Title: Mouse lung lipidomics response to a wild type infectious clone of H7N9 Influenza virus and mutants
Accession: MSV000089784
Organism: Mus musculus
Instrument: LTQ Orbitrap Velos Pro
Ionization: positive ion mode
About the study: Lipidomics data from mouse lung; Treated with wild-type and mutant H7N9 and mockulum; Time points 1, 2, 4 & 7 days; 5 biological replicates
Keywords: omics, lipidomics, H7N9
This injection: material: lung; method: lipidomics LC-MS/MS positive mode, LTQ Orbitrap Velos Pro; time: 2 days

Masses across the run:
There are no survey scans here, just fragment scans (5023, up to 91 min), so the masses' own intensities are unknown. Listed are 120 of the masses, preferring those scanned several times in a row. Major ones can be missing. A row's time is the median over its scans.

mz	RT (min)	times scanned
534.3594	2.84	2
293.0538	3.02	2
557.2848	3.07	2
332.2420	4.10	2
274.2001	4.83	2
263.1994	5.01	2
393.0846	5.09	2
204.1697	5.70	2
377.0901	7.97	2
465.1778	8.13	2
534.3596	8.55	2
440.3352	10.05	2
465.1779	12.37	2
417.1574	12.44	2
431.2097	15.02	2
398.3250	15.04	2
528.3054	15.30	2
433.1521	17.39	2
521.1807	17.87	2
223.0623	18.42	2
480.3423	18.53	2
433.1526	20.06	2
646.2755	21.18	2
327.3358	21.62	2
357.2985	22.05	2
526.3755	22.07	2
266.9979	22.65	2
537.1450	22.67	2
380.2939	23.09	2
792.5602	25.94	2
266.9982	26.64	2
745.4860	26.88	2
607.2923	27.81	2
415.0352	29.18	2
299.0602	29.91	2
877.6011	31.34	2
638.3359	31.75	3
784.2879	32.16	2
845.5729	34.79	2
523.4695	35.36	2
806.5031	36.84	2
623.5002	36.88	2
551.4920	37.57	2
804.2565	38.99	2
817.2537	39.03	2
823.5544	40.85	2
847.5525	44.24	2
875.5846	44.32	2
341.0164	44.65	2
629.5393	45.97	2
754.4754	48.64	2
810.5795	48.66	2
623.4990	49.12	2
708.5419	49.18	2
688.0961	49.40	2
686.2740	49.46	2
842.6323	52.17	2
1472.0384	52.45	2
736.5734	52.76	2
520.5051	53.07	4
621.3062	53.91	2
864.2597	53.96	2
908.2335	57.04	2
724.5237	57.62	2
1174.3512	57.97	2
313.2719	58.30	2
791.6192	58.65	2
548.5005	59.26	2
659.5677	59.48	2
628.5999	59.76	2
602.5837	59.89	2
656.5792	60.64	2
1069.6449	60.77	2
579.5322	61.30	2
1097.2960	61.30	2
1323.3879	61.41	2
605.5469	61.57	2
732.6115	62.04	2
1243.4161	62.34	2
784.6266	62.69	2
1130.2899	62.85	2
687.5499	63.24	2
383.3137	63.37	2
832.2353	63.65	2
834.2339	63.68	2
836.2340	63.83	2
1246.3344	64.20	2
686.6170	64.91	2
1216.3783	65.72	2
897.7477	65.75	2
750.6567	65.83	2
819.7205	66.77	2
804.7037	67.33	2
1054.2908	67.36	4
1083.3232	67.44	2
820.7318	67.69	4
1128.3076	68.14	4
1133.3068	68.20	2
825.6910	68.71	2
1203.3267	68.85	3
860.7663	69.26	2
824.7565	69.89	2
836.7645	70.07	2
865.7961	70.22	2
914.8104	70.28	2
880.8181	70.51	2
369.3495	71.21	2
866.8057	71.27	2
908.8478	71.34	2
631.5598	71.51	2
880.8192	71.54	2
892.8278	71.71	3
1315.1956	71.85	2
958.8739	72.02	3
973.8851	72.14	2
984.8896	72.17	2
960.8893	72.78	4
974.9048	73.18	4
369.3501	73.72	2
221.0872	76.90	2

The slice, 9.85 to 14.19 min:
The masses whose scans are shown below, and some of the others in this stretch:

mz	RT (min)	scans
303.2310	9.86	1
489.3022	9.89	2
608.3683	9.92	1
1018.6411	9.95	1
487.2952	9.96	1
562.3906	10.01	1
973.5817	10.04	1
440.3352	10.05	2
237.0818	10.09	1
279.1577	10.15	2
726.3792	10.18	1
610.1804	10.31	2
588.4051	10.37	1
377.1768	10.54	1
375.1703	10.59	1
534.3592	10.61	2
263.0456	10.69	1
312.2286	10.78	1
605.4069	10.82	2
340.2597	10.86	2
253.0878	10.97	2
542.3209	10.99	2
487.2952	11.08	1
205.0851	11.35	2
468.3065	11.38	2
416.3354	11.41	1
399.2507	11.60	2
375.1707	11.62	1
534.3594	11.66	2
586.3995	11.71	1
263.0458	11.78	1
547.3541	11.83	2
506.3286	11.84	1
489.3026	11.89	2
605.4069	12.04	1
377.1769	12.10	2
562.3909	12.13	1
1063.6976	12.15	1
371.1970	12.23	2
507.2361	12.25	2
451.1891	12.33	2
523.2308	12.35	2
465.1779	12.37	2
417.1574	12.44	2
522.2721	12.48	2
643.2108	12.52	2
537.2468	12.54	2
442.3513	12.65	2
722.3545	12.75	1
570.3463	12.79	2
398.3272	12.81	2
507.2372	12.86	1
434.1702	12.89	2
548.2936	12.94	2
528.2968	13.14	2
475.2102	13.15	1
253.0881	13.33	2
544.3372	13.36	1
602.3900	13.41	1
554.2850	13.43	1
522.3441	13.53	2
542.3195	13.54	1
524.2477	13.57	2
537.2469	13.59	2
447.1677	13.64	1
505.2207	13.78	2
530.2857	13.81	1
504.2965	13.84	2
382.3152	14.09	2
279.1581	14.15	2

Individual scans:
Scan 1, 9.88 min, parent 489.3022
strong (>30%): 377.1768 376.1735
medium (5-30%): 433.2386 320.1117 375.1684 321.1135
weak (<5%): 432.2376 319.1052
Best ion formula, uncertain: C29H44O4P+. What was isolated is the M+2 isotope of that ion.

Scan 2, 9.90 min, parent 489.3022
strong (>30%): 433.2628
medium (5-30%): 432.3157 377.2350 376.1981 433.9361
Best ion formula, uncertain: C29H44O4P+. What was isolated is the M+2 isotope of that ion.

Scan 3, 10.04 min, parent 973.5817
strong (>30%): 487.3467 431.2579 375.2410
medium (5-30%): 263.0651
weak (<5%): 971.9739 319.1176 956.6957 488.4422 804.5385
C58H87O8P2+; most likely C29H43O4P as [2M+H]+. No structure assigned. Another ion of the same compound would help confirm this.
Peak formulas, by exact mass: 375.2410 C16H41O5P2+; 431.2579 C29H35O3+

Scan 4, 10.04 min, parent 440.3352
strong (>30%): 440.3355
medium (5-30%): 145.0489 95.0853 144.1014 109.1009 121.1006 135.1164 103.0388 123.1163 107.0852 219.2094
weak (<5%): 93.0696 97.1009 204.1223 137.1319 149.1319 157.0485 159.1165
C25H46NO5+; most likely C25H45NO5 as [M+H]+. No structure assigned.
Structure candidates for C25H45NO5 [M+H]+, most likely first: CCCCCC=CCC=CCCCCCC(O)CC(=O)OC(CCC(=O)[O-])[N+](C)(C)C (in silico): 17%; other: 83%
Peak formulas, by exact mass: 93.0696 C7H9+; 95.0853 C7H11+; 97.1009 C7H13+; 103.0388 C4H7O3+; 107.0852 C8H11+; 109.1009 C8H13+; 121.1006 C9H13+; 123.1163 C9H15+; 135.1164 C10H15+; 137.1319 C10H17+; 144.1014 C7H14NO2+; 145.0489 C6H9O4+; 149.1319 C11H17+; 157.0485 C7H9O4+; 159.1165 C12H15+; 204.1223 C9H18NO4+; 219.2094 C16H27+; 440.3355 precursor

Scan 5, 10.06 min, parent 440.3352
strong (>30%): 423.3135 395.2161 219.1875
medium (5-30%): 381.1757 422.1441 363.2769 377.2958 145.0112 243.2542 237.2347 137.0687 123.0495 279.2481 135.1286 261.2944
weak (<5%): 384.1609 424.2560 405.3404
Best ion formula, uncertain: C25H46NO5+.

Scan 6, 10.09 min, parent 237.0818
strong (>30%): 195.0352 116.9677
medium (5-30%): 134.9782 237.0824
Reads as inorganic or metal-containing ion.

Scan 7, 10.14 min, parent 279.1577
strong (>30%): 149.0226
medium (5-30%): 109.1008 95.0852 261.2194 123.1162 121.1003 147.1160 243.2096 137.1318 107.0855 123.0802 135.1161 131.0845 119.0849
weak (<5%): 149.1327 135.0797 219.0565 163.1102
C16H23O4+; most likely C16H22O4 as [M+H]+. No structure assigned.
Structure candidates for C16H22O4 [M+H]+, most likely first: Dibutyl phthalate, CCCCOC(=O)c1ccccc1C(=O)OCCCC: 20%; Diisobutyl phthalate, CC(C)COC(=O)c1ccccc1C(=O)OCC(C)C: 11%; MEHP, CCCCC(CC)COC(=O)c1ccccc1C(=O)O: 6%; Octyl hydrogen phthalate, CCCCCCCCOC(=O)c1ccccc1C(=O)O: 4%; other: 59%
Peak formulas, by exact mass: 95.0852 C7H11+; 107.0855 C8H11+; 109.1008 C8H13+; 119.0849 C9H11+; 121.1003 C9H13+; 123.0802 C8H11O+; 123.1162 C9H15+; 131.0845 C10H11+; 135.0797 C9H11O+; 135.1161 C10H15+; 137.1318 C10H17+; 147.1160 C11H15+; 149.0226 C8H5O3+; 149.1327 C11H17+

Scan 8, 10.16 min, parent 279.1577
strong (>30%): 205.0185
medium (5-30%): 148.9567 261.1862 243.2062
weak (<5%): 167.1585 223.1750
The ion is C16H23O4+. This scan alone may not settle the call. Some main peaks are unassigned, so the spectrum may be mixed.

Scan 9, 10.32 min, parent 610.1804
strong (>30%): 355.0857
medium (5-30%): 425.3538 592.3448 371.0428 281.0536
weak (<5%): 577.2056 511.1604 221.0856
Reads as siloxane background ion. This scan alone may not settle the call.

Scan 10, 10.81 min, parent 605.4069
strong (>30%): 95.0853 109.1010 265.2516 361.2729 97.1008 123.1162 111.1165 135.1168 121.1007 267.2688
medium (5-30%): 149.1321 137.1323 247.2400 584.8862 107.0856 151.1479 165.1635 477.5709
Small ions: 165.1635 C12H21+, 151.1479 C11H19+, 149.1321 C11H17+, 137.1323 C10H17+, 135.1168 C10H15+, 123.1162 C9H15+, 121.1007 C9H13+, 111.1165 C8H15+, 109.1010 C8H13+, 107.0856 C8H11+, 97.1008 C7H13+, 95.0853 C7H11+.

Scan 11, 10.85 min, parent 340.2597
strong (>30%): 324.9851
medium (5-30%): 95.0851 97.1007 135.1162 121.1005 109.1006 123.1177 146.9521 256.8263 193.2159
Small ions: 135.1162 C10H15+, 121.1005 C9H13+, 109.1006 C8H13+, 97.1007 C7H13+, 95.0851 C7H11+.

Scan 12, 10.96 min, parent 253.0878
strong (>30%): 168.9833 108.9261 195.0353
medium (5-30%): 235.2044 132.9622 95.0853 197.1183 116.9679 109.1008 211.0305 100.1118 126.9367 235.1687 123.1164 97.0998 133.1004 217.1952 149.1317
Small ions: 149.1317 C11H17+, 133.1004 C10H13+, 123.1164 C9H15+, 109.1008 C8H13+, 95.0853 C7H11+.

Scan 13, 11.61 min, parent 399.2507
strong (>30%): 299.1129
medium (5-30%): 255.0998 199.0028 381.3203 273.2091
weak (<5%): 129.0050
The ion is C18H40O7P+. This scan alone may not settle the call. Some main peaks are unassigned, so the spectrum may be mixed.

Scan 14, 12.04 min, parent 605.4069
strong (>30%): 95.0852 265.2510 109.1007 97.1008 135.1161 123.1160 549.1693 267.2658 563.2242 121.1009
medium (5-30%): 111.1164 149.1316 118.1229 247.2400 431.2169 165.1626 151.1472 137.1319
Small ions: 165.1626 C12H21+, 151.1472 C11H19+, 149.1316 C11H17+, 137.1319 C10H17+, 135.1161 C10H15+, 123.1160 C9H15+, 121.1009 C9H13+, 118.1229 C6H16NO+, 111.1164 C8H15+, 109.1007 C8H13+, 97.1008 C7H13+, 95.0852 C7H11+.

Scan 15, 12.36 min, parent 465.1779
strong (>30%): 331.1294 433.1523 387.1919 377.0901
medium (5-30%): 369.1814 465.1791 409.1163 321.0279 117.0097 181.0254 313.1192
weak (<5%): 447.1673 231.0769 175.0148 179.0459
Mass differences fit CH4O to 433.1523, C4H8 to 409.1163.

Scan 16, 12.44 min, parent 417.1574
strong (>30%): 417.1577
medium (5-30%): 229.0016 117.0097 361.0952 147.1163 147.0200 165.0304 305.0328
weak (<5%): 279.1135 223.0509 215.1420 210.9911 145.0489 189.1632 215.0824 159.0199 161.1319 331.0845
[M+H]+ of C19H30O6P2; a weak lead is CC(C)(C)c1ccc(OP2OCC3(COP(O)OC3)CO2)c(C(C)(C)C)c1 or something close to it.
Structure candidates for C19H30O6P2 [M+H]+, most likely first: CC(C)(C)c1ccc(OP2OCC3(COP(O)OC3)CO2)c(C(C)(C)C)c1: 47%; other: 53%
Peak formulas, by exact mass: 147.0200 C5H8O3P+; 147.1163 C11H15+; 159.0199 C6H8O3P+; 161.1319 C12H17+; 189.1632 C14H21+; 210.9911 C5H9O5P2+; 215.0824 C10H16O3P+; 215.1420 C15H19O+; 223.0509 C11H12O3P+; 229.0016 C5H11O6P2+; 279.1135 C15H20O3P+; 305.0328 C11H15O6P2+; 331.0845 C14H21O5P2+ (loss of C5H10O); 361.0952 C15H23O6P2+ (loss of C4H8); 417.1577 precursor

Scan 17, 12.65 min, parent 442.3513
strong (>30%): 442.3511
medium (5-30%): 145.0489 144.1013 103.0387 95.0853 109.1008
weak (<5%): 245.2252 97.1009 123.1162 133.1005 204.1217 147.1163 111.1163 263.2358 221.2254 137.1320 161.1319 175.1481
Best ion formula, uncertain: C25H48NO5+.
Peak formulas, by exact mass: 95.0853 C7H11+; 97.1009 C7H13+; 103.0387 C4H7O3+; 109.1008 C8H13+; 111.1163 C8H15+; 123.1162 C9H15+; 133.1005 C10H13+; 137.1320 C10H17+; 144.1013 C7H14NO2+; 145.0489 C6H9O4+; 147.1163 C11H15+; 161.1319 C12H17+; 175.1481 C13H19+; 204.1217 C9H18NO4+; 221.2254 C16H29+; 263.2358 C18H31O+; 442.3511 precursor

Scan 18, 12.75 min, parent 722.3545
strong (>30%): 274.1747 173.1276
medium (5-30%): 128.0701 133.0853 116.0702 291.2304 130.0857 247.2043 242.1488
Small ions: 130.0857 C6H12NO2+, 128.0701 C6H10NO2+, 116.0702 C5H10NO2+. Candidate ion formulas, none certain: C46H48N3O5+ 0.11.

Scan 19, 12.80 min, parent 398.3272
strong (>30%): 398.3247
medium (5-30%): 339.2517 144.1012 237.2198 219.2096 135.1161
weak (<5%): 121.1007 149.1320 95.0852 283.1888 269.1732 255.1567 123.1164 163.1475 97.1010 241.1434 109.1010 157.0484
Small ions: 163.1475 C12H19+, 149.1320 C11H17+, 135.1161 C10H15+, 123.1164 C9H15+, 121.1007 C9H13+, 109.1010 C8H13+, 97.1010 C7H13+, 95.0852 C7H11+.

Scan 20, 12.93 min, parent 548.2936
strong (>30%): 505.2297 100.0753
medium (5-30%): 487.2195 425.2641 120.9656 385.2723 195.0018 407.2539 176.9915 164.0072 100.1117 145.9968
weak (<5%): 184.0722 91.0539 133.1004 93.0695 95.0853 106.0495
Small ions: 100.1117 C6H14N+, 100.0753 C5H10NO+.

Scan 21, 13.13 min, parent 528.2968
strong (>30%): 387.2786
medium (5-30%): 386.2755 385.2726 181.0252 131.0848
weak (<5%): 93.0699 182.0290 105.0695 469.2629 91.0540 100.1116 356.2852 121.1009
The ion is C27H45NO7P+. What was isolated is the M+2 isotope of that ion.

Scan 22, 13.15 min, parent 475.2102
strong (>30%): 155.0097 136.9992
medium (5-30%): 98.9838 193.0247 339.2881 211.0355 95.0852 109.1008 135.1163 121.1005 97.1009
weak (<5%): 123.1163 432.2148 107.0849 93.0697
Small ions: 135.1163 C10H15+, 121.1005 C9H13+, 109.1008 C8H13+, 97.1009 C7H13+, 95.0852 C7H11+.

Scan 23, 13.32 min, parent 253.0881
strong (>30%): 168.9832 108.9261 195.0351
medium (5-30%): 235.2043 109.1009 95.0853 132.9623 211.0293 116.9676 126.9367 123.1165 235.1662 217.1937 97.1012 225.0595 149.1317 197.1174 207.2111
Small ions: 149.1317 C11H17+, 123.1165 C9H15+, 109.1009 C8H13+, 97.1012 C7H13+, 95.0853 C7H11+.

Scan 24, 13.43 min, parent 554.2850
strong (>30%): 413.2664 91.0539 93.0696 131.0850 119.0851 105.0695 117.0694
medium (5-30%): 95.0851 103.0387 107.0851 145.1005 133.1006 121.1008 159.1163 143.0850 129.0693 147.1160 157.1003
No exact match. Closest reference: LPE 22:6 ([M+H]+ 526.2928), shifted by +27.9949 (+CO). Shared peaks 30, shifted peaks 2. Formula C28H44NO8P, [M+H]+. The formula is firmer than the structure.
Peak formulas, by exact mass: 91.0539 C7H7+; 93.0696 C7H9+; 95.0851 C7H11+; 105.0695 C8H9+; 107.0851 C8H11+; 117.0694 C9H9+; 119.0851 C9H11+; 121.1008 C9H13+; 129.0693 C10H9+; 131.0850 C10H11+; 133.1006 C10H13+; 143.0850 C11H11+; 145.1005 C11H13+; 147.1160 C11H15+; 157.1003 C12H13+; 159.1163 C12H15+; 413.2664 C26H37O4+

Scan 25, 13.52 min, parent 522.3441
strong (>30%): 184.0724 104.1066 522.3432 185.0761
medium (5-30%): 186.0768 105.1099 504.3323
Probably LPC 18:2, C26H50NO7P, as [M+H]+. What was isolated is the M+2 isotope of that ion.

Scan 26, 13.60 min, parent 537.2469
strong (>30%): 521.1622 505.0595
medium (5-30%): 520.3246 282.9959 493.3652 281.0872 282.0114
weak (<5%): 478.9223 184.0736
Reads as siloxane background ion. This scan alone may not settle the call.

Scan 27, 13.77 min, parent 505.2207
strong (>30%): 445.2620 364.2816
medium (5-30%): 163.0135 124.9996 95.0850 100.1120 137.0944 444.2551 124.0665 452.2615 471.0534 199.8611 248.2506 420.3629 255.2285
Small ions: 100.1120 C6H14N+, 95.0850 C7H11+.

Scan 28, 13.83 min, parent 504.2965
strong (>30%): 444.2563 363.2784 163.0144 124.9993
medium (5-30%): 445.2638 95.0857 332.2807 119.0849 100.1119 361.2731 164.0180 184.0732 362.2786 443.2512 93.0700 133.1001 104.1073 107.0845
Best ion formula, uncertain: C21H46NO12+. This spectrum alone may not be enough to confirm it.

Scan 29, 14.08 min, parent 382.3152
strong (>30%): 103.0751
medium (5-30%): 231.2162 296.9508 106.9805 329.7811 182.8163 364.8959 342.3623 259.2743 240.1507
Small ions: 103.0751 C5H11O2+.

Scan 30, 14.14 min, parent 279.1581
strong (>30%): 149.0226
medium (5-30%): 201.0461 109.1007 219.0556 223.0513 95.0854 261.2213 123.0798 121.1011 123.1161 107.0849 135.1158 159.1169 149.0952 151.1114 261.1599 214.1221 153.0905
C16H23O4+; most likely C16H22O4 as [M+H]+. No structure assigned.
Peak formulas, by exact mass: 95.0854 C7H11+; 107.0849 C8H11+; 109.1007 C8H13+; 121.1011 C9H13+; 123.0798 C8H11O+; 123.1161 C9H15+; 135.1158 C10H15+; 149.0226 C8H5O3+; 149.0952 C10H13O+; 151.1114 C10H15O+; 153.0905 C9H13O2+; 159.1169 C12H15+

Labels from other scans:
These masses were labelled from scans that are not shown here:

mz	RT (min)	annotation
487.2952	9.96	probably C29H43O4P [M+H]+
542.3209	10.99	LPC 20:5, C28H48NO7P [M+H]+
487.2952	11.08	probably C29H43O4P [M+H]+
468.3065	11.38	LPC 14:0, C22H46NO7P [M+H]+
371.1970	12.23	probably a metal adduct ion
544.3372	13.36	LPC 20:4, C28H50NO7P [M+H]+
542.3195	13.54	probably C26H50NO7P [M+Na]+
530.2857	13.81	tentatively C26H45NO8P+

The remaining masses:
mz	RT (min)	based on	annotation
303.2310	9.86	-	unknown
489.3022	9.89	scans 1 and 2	perhaps an isotope peak of C29H44O4P+
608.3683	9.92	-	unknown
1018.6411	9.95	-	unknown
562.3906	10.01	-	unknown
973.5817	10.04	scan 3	probably C29H43O4P [2M+H]+
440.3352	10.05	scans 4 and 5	probably C25H45NO5 [M+H]+
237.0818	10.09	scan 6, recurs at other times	probably an inorganic or metal-containing ion (perhaps background, or a peak's tail)
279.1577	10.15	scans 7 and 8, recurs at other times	probably C16H22O4 [M+H]+ (perhaps background, or a peak's tail)
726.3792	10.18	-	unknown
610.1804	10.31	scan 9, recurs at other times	probably a siloxane background ion (perhaps background, or a peak's tail)
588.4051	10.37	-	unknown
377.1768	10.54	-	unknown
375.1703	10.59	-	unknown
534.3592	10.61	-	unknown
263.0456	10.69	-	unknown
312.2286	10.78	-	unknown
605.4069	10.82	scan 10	unknown
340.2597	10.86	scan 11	unknown
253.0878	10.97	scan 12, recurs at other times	unknown (perhaps background, or a peak's tail)
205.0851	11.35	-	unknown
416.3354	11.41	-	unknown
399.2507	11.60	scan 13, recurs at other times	probably C18H40O7P+ (the spectrum may be mixed) (perhaps background, or a peak's tail)
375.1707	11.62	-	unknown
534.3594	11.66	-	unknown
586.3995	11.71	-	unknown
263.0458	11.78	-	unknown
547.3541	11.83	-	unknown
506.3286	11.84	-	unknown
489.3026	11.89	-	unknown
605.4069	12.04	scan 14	unknown
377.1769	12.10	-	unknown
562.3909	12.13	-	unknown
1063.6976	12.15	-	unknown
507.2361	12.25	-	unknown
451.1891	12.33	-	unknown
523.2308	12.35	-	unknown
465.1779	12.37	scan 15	unknown
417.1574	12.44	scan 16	tentatively CC(C)(C)c1ccc(OP2OCC3(COP(O)OC3)CO2)c(C(C)(C)C)c1 or an isomer, C19H30O6P2 [M+H]+, usually a lab contaminant
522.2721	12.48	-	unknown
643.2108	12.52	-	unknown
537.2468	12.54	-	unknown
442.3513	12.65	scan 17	tentatively C25H48NO5+
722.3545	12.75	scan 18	unknown
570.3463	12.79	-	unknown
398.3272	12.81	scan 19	unknown
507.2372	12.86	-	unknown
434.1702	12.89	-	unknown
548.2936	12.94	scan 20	unknown
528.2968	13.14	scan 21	perhaps an isotope peak of C27H45NO7P+
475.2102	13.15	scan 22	unknown
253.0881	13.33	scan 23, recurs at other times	unknown (perhaps background, or a peak's tail)
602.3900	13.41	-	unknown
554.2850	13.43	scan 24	probably C28H44NO8P [M+H]+
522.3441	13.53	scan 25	perhaps an isotope peak of C26H51NO7P+
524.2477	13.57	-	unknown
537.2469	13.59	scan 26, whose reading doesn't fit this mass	unknown
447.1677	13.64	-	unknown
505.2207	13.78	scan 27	unknown
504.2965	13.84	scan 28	tentatively C21H46NO12+
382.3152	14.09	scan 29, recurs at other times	unknown (perhaps background, or a peak's tail)
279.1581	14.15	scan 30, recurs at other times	probably C16H22O4 [M+H]+ (perhaps background, or a peak's tail)